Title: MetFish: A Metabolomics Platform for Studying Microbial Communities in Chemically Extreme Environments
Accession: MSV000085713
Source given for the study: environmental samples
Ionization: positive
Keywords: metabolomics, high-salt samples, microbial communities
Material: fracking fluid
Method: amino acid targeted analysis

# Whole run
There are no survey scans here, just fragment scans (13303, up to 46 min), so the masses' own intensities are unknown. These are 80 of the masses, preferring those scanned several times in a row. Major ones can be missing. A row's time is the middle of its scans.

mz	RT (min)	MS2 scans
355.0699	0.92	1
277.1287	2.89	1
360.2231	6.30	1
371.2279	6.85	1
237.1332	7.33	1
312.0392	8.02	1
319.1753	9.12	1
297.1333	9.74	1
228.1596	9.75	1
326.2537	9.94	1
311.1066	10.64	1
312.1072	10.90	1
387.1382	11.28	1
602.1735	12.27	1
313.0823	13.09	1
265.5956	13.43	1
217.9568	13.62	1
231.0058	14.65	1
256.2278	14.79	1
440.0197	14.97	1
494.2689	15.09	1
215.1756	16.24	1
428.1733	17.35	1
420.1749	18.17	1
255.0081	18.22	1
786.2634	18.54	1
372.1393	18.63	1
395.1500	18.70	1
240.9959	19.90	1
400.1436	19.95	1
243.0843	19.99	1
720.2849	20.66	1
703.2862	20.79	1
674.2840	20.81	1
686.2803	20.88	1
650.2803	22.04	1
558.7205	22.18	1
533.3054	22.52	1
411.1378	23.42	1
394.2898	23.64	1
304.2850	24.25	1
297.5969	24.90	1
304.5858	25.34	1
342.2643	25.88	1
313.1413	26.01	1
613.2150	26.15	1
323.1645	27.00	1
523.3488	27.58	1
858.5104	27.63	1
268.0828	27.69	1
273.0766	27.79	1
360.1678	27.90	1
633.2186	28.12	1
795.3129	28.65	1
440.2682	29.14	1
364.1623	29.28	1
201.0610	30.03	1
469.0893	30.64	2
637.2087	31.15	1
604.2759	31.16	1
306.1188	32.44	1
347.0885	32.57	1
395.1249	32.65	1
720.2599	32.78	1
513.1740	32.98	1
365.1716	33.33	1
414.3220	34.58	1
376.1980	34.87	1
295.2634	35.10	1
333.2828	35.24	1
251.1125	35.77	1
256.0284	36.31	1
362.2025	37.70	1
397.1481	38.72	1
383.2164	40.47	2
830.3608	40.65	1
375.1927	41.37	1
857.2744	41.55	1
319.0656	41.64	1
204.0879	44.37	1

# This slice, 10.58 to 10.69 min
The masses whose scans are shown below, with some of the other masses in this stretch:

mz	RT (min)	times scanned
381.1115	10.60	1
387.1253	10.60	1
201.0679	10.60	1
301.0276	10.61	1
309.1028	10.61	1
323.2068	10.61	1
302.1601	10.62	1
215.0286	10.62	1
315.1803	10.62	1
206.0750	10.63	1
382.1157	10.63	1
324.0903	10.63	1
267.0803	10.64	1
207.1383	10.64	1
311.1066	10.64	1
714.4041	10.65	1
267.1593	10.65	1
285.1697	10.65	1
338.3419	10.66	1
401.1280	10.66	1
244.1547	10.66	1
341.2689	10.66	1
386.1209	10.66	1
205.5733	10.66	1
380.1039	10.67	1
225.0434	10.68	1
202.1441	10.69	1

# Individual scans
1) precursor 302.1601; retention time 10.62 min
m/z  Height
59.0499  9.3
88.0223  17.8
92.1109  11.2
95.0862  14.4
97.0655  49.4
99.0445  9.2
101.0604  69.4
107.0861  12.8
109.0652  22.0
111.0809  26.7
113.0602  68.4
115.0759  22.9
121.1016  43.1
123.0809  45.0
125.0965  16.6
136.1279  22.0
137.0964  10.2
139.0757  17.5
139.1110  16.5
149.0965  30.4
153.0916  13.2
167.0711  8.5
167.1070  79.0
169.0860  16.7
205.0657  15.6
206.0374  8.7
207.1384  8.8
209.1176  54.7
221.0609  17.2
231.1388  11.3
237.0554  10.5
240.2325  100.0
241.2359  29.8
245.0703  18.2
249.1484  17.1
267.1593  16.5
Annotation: Ion C14H24NO6+, likely [M+NH4]+ of C14H20O6; structure open.
Fragment ions: 59.0499 C3H7O+; 95.0862 C7H11+; 97.0655 C6H9O+; 99.0445 C5H7O2+; 101.0604 C5H9O2+; 107.0861 C8H11+ (C6H13NO6 lost); 109.0652 C7H9O+ (C7H15NO5 lost); 111.0809 C7H11O+ (C7H13NO5 lost); 113.0602 C6H9O2+ (C8H15NO4 lost); 115.0759 C6H11O2+ (C8H13NO4 lost); 121.1016 C9H13+ (C5H11NO6 lost); 123.0809 C8H11O+ (C6H13NO5 lost); 125.0965 C8H13O+ (C6H11NO5 lost); 137.0964 C9H13O+ (C5H11NO5 lost); 139.0757 C8H11O2+ (C6H13NO4 lost); 149.0965 C10H13O+ (C4H11NO5 lost); 153.0916 C9H13O2+ (C5H11NO4 lost); 167.0711 C9H11O3+ (C5H13NO3 lost); 167.1070 C10H15O2+ (C4H9NO4 lost); 169.0860 C9H13O3+ (C5H11NO3 lost); 207.1384 C13H19O2+ (CH5NO4 lost); 209.1176 C12H17O3+ (C2H7NO3 lost)

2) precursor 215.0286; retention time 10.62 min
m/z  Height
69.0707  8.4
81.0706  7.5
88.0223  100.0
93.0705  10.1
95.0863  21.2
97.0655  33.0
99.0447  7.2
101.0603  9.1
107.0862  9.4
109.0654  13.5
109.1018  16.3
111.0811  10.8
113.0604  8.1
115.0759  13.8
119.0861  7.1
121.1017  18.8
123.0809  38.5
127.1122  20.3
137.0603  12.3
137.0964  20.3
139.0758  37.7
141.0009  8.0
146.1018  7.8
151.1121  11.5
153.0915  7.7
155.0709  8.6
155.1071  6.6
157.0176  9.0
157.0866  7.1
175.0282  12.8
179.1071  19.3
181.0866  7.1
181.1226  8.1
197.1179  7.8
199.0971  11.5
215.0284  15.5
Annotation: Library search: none. No confident formula.

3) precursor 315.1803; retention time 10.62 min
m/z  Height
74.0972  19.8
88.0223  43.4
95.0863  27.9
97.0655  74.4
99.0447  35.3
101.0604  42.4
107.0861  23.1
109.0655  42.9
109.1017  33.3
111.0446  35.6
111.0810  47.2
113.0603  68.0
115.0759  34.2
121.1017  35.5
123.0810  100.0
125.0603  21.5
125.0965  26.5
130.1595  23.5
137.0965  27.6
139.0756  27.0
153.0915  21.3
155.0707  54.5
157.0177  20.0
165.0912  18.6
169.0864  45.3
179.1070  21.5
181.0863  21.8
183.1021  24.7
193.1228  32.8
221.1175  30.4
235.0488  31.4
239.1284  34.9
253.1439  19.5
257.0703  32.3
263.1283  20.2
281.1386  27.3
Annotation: Tentative composition C16H27O6+.
Fragment ions: 95.0863 C7H11+; 97.0655 C6H9O+; 99.0447 C5H7O2+; 101.0604 C5H9O2+; 107.0861 C8H11+; 109.0655 C7H9O+; 109.1017 C8H13+; 111.0446 C6H7O2+; 111.0810 C7H11O+; 113.0603 C6H9O2+; 115.0759 C6H11O2+; 121.1017 C9H13+ (C7H14O6 lost); 123.0810 C8H11O+ (C8H16O5 lost); 125.0603 C7H9O2+ (C9H18O4 lost); 125.0965 C8H13O+ (C8H14O5 lost); 137.0965 C9H13O+ (C7H14O5 lost); 139.0756 C8H11O2+ (C8H16O4 lost); 153.0915 C9H13O2+ (C7H14O4 lost); 155.0707 C8H11O3+ (C8H16O3 lost); 165.0912 C10H13O2+ (C6H14O4 lost); 169.0864 C9H13O3+ (C7H14O3 lost); 179.1070 C11H15O2+ (C5H12O4 lost); 181.0863 C10H13O3+ (C6H14O3 lost); 183.1021 C10H15O3+ (C6H12O3 lost); 193.1228 C12H17O2+ (C4H10O4 lost); 221.1175 C13H17O3+; 239.1284 C13H19O4+ (C3H8O2 lost); 253.1439 C14H21O4+ (C2H6O2 lost); 263.1283 C15H19O4+; 281.1386 C15H21O5+

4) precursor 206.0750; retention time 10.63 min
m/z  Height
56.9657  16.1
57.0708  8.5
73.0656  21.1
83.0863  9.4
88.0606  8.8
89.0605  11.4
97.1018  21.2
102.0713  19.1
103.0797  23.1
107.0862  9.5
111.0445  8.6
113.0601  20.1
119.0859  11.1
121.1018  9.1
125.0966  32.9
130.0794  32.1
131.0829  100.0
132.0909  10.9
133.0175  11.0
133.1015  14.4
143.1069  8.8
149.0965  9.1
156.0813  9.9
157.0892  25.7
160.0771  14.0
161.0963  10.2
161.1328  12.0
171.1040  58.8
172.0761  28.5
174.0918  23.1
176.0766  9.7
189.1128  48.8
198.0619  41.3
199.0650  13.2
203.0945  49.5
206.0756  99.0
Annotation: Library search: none. No confident formula. Fragments with one fitting formula: 156.0813 C11H10N+, 133.1015 C10H13+, 119.0859 C9H11+.

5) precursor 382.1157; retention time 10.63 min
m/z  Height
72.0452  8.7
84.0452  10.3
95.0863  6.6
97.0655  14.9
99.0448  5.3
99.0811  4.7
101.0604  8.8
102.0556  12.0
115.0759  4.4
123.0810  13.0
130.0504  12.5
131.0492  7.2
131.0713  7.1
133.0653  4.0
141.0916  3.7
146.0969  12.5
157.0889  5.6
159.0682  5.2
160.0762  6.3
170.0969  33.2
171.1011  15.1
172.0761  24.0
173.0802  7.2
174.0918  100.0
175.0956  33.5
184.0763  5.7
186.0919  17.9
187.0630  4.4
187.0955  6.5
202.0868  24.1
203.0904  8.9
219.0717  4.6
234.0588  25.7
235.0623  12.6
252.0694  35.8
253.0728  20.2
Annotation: Ion C17H21N2O6S+, likely [M+H]+ of C17H20N2O6S; structure open. What was isolated is the M+1 isotope of that ion.

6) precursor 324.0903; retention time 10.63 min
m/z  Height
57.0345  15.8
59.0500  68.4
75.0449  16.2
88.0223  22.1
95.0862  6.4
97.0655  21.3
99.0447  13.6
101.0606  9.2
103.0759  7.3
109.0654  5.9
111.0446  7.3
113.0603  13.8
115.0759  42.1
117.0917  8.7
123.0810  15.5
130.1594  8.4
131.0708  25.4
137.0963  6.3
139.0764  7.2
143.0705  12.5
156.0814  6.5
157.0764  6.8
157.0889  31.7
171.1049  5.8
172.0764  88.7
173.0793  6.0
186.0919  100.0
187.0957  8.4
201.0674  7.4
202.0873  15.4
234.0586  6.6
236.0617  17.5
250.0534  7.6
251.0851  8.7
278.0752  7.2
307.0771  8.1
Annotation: Tentative composition C15H18NO5S+.
Fragment ions: 57.0345 C3H5O+; 59.0500 C3H7O+; 75.0449 C3H7O2+; 88.0223 C3H6NS+; 95.0862 C7H11+; 97.0655 C6H9O+; 99.0447 C5H7O2+; 101.0606 C5H9O2+; 103.0759 C5H11O2+; 109.0654 C7H9O+; 111.0446 C6H7O2+; 113.0603 C6H9O2+; 115.0759 C6H11O2+; 117.0917 C6H13O2+; 123.0810 C8H11O+; 131.0708 C6H11O3+ (C9H7NO2S lost); 137.0963 C9H13O+ (C6H5NO4S lost); 139.0764 C8H11O2+ (C7H7NO3S lost); 143.0705 C7H11O3+ (C8H7NO2S lost); 156.0814 C11H10N+ (C4H8O5S lost); 157.0889 C11H11N+•; 172.0764 C11H10NO+ (C4H8O4S lost); 186.0919 C12H12NO+ (C3H6O4S lost); 202.0873 C12H12NO2+ (C3H6O3S lost); 234.0586 C12H12NO2S+ (C3H6O3 lost); 250.0534 C12H12NO3S+ (C3H6O2 lost)

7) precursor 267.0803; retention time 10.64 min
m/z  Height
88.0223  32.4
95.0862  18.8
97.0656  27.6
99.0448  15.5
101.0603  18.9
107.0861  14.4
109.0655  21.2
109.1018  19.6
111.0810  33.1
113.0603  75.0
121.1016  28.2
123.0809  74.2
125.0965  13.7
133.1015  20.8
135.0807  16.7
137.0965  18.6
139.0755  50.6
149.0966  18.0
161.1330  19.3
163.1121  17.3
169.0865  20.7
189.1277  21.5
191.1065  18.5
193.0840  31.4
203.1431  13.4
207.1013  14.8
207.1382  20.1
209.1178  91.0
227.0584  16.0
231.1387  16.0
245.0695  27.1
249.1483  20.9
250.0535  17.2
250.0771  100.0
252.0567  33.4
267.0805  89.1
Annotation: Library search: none. No confident formula. Losses from the precursor: NH3 to 250.0535. Fragments with one fitting formula: 133.1015 C10H13+, 125.0965 C8H13O+, 123.0809 C8H11O+, 121.1016 C9H13+, 113.0603 C6H9O2+, 111.0810 C7H11O+, 109.1018 C8H13+, 109.0655 C7H9O+, 107.0861 C8H11+, 101.0603 C5H9O2+, 99.0448 C5H7O2+, 97.0656 C6H9O+, 95.0862 C7H11+.

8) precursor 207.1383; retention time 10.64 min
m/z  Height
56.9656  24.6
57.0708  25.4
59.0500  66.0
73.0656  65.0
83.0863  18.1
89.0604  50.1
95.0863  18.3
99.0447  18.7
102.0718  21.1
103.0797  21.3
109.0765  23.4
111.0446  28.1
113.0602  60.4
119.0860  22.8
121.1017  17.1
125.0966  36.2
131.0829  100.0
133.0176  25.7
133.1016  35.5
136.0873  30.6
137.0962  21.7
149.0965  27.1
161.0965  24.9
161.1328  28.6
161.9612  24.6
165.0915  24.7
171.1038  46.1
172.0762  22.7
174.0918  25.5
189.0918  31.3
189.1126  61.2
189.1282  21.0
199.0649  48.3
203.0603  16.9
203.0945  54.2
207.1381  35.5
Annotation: Composition C13H19O2+; not identified further.
Fragment ions: 57.0708 C4H9+ (C9H10O2 lost); 59.0500 C3H7O+ (C10H12O lost); 73.0656 C4H9O+ (C9H10O lost); 83.0863 C6H11+ (C7H8O2 lost); 95.0863 C7H11+ (C6H8O2 lost); 99.0447 C5H7O2+ (C8H12 lost); 111.0446 C6H7O2+ (C7H12 lost); 113.0602 C6H9O2+ (C7H10 lost); 119.0860 C9H11+ (C4H8O2 lost); 121.1017 C9H13+ (C4H6O2 lost); 125.0966 C8H13O+ (C5H6O lost); 133.1016 C10H13+ (C3H6O2 lost); 137.0962 C9H13O+ (C4H6O lost); 149.0965 C10H13O+ (C3H6O lost); 161.0965 C11H13O+ (C2H6O lost); 161.1328 C12H17+ (CH2O2 lost); 165.0915 C10H13O2+ (C3H6 lost); 189.1282 C13H17O+ (H2O lost); 207.1381 C13H19O2+ precursor

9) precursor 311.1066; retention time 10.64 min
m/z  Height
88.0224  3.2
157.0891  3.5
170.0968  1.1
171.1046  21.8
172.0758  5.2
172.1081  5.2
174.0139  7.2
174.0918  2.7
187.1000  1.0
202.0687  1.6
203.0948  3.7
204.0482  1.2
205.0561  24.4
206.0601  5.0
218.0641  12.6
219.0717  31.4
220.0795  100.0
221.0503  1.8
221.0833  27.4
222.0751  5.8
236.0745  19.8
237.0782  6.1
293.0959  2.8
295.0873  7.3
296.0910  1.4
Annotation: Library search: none. Tentative formulas, best first: C14H19N2O4S+ 0.72. If right, neutral C14H18N2O4S, [M+H]+. Assuming C14H19N2O4S+: fragment formulas: 236.0745 C12H14NO2S+, 220.0795 C12H14NOS+, 218.0641 C12H12NOS+, 172.0758 C11H10NO+. Losses from the precursor: C2H5NO2 to 236.0745.

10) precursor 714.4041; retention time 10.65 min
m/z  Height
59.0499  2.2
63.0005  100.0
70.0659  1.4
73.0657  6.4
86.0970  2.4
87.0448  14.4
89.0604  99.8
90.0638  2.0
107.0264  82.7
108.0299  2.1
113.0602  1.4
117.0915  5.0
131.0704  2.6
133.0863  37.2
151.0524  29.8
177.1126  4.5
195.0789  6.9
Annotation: [M+NH4]+ of C30H61ClO15; best candidate, uncertain: OCCOCCOCCOCCOCCOCCOCCOCCOCCOCCOCCOCCOCCOCCOCCCl. Class: Organooxygen compounds.
Fragment ions: 63.0005 C2H4Cl+; 73.0657 C4H9O+; 87.0448 C4H7O2+; 89.0604 C4H9O2+; 107.0264 C4H8ClO+; 117.0915 C6H13O2+; 133.0863 C6H13O3+; 151.0524 C6H12ClO2+; 177.1126 C8H17O4+; 195.0789 C8H16ClO3+
Candidates for C30H61ClO15 [M+NH4]+, with the chance of each: OCCOCCOCCOCCOCCOCCOCCOCCOCCOCCOCCOCCOCCOCCOCCCl 0.70; something else 0.30

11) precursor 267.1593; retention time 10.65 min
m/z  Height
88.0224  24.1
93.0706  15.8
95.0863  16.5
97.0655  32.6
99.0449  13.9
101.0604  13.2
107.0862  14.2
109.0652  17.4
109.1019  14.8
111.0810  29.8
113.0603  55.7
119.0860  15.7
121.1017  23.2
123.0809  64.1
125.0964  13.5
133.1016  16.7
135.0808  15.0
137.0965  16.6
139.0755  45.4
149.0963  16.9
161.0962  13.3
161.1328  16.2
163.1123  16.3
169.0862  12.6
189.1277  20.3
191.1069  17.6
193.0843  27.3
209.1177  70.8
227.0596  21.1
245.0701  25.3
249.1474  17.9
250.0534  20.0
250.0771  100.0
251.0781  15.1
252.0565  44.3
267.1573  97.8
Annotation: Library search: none. No confident formula. Losses from the precursor: C6H10O4 to 121.1017. Fragments with one fitting formula: 161.1328 C12H17+, 133.1016 C10H13+, 123.0809 C8H11O+, 121.1017 C9H13+, 119.0860 C9H11+, 113.0603 C6H9O2+, 111.0810 C7H11O+, 109.1019 C8H13+, 109.0652 C7H9O+, 107.0862 C8H11+, 101.0604 C5H9O2+, 99.0449 C5H7O2+, 97.0655 C6H9O+, 95.0863 C7H11+, 93.0706 C7H9+.

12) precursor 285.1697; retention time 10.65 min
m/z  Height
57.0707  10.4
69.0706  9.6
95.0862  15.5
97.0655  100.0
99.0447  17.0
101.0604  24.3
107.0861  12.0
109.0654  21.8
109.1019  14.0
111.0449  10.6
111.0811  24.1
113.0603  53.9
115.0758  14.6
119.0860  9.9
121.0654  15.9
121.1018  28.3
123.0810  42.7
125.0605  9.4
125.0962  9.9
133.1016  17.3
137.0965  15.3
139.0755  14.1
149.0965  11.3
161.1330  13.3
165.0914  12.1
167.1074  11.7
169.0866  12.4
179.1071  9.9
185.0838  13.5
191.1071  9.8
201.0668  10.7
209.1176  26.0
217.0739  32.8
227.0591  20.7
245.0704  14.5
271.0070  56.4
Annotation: Ion C15H25O5+, likely [M+H]+ of C15H24O5; structure open.
Fragment ions: 57.0707 C4H9+; 69.0706 C5H9+; 95.0862 C7H11+ (C8H14O5 lost); 97.0655 C6H9O+ (C9H16O4 lost); 99.0447 C5H7O2+ (C10H18O3 lost); 101.0604 C5H9O2+ (C10H16O3 lost); 107.0861 C8H11+ (C7H14O5 lost); 109.0654 C7H9O+ (C8H16O4 lost); 109.1019 C8H13+ (C7H12O5 lost); 111.0449 C6H7O2+ (C9H18O3 lost); 111.0811 C7H11O+ (C8H14O4 lost); 113.0603 C6H9O2+ (C9H16O3 lost); 115.0758 C6H11O2+ (C9H14O3 lost); 119.0860 C9H11+ (C6H14O5 lost); 121.0654 C8H9O+ (C7H16O4 lost); 121.1018 C9H13+ (C6H12O5 lost); 123.0810 C8H11O+ (C7H14O4 lost); 125.0605 C7H9O2+ (C8H16O3 lost); 125.0962 C8H13O+ (C7H12O4 lost); 133.1016 C10H13+ (C5H12O5 lost); 137.0965 C9H13O+ (C6H12O4 lost); 139.0755 C8H11O2+ (C7H14O3 lost); 149.0965 C10H13O+ (C5H12O4 lost); 161.1330 C12H17+ (C3H8O5 lost); 165.0914 C10H13O2+ (C5H12O3 lost); 167.1074 C10H15O2+ (C5H10O3 lost); 169.0866 C9H13O3+ (C6H12O2 lost); 179.1071 C11H15O2+ (C4H10O3 lost); 191.1071 C12H15O2+; 209.1176 C12H17O3+ (C3H8O2 lost)

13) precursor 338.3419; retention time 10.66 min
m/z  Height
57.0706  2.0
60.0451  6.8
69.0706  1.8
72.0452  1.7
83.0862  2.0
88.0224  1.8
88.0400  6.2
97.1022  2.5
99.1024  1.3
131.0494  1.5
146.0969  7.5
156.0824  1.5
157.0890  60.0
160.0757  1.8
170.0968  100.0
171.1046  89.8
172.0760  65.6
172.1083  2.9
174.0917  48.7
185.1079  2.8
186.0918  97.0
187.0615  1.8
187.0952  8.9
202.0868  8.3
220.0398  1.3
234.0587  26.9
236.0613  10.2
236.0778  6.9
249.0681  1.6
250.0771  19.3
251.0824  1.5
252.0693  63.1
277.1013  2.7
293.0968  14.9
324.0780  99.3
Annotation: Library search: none. No confident formula. Fragments with one fitting formula: 88.0400 C3H6NO2+, 60.0451 C2H6NO+.

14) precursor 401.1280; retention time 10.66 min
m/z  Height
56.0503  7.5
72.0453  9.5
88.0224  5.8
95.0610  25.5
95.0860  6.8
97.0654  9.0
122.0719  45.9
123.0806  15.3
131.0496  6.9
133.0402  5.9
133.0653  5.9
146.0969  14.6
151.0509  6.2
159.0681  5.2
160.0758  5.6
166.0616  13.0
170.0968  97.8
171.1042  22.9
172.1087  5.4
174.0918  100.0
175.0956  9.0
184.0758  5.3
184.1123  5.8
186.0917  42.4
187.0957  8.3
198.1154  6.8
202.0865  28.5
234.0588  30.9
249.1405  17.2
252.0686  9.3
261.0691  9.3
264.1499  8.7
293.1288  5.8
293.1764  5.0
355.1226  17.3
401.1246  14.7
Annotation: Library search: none. No confident formula. Losses from the precursor: CH2O2 to 355.1226. Fragments with one fitting formula: 146.0969 C10H12N+, 122.0719 C6H8N3+, 97.0654 C6H9O+, 95.0860 C7H11+, 95.0610 C5H7N2+, 72.0453 C3H6NO+, 56.0503 C3H6N+.

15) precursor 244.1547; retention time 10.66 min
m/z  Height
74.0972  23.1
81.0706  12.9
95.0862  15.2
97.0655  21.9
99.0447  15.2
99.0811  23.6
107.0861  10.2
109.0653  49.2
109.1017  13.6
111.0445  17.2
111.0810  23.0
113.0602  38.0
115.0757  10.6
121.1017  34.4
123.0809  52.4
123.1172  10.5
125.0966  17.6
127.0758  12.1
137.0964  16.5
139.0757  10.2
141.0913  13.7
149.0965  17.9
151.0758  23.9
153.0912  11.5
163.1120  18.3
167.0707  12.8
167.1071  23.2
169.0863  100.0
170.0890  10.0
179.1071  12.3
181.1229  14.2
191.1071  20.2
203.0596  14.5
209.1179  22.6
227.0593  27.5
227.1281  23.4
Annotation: Composition C12H22NO4+; not identified further.
Fragment ions: 81.0706 C6H9+ (C6H13NO4 lost); 95.0862 C7H11+ (C5H11NO4 lost); 97.0655 C6H9O+ (C6H13NO3 lost); 99.0447 C5H7O2+ (C7H15NO2 lost); 99.0811 C6H11O+ (C6H11NO3 lost); 107.0861 C8H11+ (C4H11NO4 lost); 109.0653 C7H9O+ (C5H13NO3 lost); 109.1017 C8H13+ (C4H9NO4 lost); 111.0445 C6H7O2+ (C6H15NO2 lost); 111.0810 C7H11O+ (C5H11NO3 lost); 113.0602 C6H9O2+ (C6H13NO2 lost); 115.0757 C6H11O2+ (C6H11NO2 lost); 121.1017 C9H13+ (C3H9NO4 lost); 123.0809 C8H11O+ (C4H11NO3 lost); 123.1172 C9H15+ (C3H7NO4 lost); 125.0966 C8H13O+ (C4H9NO3 lost); 127.0758 C7H11O2+ (C5H11NO2 lost); 137.0964 C9H13O+ (C3H9NO3 lost); 139.0757 C8H11O2+ (C4H11NO2 lost); 141.0913 C8H13O2+ (C4H9NO2 lost); 149.0965 C10H13O+; 151.0758 C9H11O2+; 153.0912 C9H13O2+ (C3H9NO2 lost); 163.1120 C11H15O+; 167.0707 C9H11O3+; 167.1071 C10H15O2+ (C2H7NO2 lost); 169.0863 C9H13O3+ (C3H9NO lost); 179.1071 C11H15O2+; 181.1229 C11H17O2+ (CH5NO2 lost); 191.1071 C12H15O2+ (2 H2O + NH3 lost); 209.1179 C12H17O3+ (H2O + NH3 lost); 227.1281 C12H19O4+ (NH3 lost)

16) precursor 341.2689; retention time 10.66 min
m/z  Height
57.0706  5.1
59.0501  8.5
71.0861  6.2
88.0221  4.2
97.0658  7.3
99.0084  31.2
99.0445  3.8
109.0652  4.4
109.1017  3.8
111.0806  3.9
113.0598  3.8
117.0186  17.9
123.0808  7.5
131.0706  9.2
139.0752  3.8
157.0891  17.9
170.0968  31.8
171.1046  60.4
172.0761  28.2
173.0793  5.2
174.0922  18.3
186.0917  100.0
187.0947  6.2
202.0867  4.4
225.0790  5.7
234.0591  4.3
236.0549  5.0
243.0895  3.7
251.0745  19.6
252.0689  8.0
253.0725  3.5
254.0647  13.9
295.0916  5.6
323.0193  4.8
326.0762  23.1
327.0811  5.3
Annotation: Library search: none. No confident formula. Fragments with one fitting formula: 99.0084 C4H3O3+, 97.0658 C6H9O+, 71.0861 C5H11+, 59.0501 C3H7O+, 57.0706 C4H9+.

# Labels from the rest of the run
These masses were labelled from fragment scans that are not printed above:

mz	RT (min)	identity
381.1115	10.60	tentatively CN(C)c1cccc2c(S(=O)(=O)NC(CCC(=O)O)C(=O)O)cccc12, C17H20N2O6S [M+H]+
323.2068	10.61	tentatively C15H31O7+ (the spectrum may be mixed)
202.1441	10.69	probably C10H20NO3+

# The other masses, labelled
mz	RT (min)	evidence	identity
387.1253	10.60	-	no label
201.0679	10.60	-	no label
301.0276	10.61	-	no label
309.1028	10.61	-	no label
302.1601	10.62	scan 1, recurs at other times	probably C14H20O6 [M+NH4]+ (perhaps background, or a peak's tail)
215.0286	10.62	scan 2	no label
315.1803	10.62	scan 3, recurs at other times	tentatively C16H27O6+ (perhaps background, or a peak's tail)
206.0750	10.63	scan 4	no label
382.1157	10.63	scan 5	perhaps an isotope peak of C17H21N2O6S+
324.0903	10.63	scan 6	tentatively C15H18NO5S+
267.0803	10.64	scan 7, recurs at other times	no label (perhaps background, or a peak's tail)
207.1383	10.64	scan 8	C13H19O2+
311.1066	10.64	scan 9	no label
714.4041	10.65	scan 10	tentatively OCCOCCOCCOCCOCCOCCOCCOCCOCCOCCOCCOCCOCCOCCOCCCl, C30H61ClO15 [M+NH4]+, usually a lab contaminant
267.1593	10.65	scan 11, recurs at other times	no label (perhaps background, or a peak's tail)
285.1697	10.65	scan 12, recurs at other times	probably C15H24O5 [M+H]+ (perhaps background, or a peak's tail)
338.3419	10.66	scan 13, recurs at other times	no label (perhaps background, or a peak's tail)
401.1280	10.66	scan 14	no label
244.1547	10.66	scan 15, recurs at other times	C12H22NO4+ (perhaps background, or a peak's tail)
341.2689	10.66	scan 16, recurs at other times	no label (perhaps background, or a peak's tail)
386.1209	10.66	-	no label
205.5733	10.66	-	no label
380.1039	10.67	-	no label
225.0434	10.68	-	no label